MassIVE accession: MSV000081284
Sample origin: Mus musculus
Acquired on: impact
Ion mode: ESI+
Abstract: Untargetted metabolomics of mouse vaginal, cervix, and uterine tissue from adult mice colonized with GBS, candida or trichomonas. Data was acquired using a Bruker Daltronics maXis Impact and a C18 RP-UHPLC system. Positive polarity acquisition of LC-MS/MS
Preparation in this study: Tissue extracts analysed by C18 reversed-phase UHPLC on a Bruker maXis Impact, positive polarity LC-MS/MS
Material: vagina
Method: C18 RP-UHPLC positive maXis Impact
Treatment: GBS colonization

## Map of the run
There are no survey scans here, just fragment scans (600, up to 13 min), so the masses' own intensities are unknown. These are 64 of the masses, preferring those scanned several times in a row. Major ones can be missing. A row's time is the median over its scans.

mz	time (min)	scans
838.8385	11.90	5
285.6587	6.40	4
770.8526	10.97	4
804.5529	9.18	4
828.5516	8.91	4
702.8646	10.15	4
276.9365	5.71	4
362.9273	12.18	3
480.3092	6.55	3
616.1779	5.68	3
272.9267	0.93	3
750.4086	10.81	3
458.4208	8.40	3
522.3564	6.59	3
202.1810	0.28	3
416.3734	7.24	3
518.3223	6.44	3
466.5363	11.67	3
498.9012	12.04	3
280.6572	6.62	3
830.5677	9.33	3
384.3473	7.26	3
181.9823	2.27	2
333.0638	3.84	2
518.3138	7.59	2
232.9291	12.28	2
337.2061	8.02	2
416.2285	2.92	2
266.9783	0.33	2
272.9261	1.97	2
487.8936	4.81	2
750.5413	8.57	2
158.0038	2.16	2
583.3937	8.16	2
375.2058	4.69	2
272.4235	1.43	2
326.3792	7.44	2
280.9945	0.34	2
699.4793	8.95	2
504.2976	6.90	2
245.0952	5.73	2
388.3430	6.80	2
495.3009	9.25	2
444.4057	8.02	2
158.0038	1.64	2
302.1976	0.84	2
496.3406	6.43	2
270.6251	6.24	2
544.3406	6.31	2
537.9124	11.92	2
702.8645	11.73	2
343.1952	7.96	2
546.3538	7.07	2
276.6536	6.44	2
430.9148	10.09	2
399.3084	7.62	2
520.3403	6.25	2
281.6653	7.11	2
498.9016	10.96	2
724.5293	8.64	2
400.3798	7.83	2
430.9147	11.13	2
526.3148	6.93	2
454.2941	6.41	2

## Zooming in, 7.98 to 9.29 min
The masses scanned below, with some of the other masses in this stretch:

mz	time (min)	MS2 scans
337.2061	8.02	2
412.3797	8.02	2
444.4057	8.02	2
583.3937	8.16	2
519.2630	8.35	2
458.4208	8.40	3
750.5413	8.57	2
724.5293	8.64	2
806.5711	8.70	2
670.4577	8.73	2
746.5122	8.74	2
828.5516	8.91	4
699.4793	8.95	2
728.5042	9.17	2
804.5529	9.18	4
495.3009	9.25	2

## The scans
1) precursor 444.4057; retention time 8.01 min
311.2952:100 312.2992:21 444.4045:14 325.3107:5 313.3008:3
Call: Assigned ions: 325.3107 C21H41O2+, 311.2952 C20H39O2+. Tentative composition C26H54NO4+.
Ranked candidates for C26H54NO4 [M]+: CCCCCCCCCCCCCCCCCC(=O)OCC[N+](C)(C)CCOCCO (in silico) (11%) | something else (89%)

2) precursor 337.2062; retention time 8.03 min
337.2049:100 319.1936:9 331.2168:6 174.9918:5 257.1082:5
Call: Tentative composition C19H30ClN2O+. A better scan would help confirm this.

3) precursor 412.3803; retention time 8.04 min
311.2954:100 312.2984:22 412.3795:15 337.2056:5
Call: Tentative composition C25H50NO3+.
Ranked candidates for C25H50NO3 [M]+: 2-(4-methylmorpholin-4-ium-4-yl)ethyl octadecanoate, CCCCCCCCCCCCCCCCCC(=O)OCC[N+]1(C)CCOCC1 (24%) | something else (76%)

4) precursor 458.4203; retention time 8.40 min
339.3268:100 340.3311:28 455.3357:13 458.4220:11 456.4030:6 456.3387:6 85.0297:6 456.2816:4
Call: Tentative formulas, best first: C27H56NO4+ 0.14.

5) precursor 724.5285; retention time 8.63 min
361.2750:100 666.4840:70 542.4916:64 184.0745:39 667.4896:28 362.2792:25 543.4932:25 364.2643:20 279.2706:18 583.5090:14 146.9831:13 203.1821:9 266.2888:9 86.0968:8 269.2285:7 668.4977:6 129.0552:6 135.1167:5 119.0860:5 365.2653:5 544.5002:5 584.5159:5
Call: Mass differences fit C2H8NO4P to 583.5090. Assigned product ions: 361.2750 C23H37O3+, 184.0745 C5H15NO4P+. Ion formula C41H75NO7P+; adduct and structure open.

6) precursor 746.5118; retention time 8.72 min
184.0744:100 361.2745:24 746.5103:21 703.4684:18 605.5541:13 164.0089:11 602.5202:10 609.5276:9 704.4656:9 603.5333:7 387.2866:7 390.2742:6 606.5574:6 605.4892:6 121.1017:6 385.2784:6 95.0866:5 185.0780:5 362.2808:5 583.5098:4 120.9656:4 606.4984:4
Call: Fragments: 703.4684 C39H69NaO7P+, 605.5541 C39H73O4+, 361.2745 C23H37O3+, 164.0089 C2H8NNaO4P+. Tentative composition C41H74NNaO7P+.

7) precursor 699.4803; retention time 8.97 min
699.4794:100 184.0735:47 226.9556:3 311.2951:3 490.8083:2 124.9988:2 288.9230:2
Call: A weak lead: PC 30:4, C38H68NO8P, [M+H]+. The selected precursor is its M+1 isotope peak.

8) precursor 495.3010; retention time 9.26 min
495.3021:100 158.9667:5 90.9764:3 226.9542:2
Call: Ion formula C29H45NaO3P+; adduct and structure open. Another ion of the same compound would help confirm this.

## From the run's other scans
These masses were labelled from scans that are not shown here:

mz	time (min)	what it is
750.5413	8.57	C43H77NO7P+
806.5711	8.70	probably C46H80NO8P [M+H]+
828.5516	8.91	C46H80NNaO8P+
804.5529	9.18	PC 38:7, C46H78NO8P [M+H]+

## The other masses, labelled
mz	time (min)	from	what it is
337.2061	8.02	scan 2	tentatively C19H30ClN2O+
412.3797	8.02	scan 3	tentatively C25H50NO3+
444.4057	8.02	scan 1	tentatively C26H54NO4+
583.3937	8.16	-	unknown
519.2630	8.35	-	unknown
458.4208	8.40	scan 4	unknown
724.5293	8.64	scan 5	probably C41H75NO7P+
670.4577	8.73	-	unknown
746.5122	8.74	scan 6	tentatively C41H74NNaO7P+
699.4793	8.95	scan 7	perhaps an isotope peak of C38H69NO8P+
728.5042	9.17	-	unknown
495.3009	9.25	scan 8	probably C29H45NaO3P+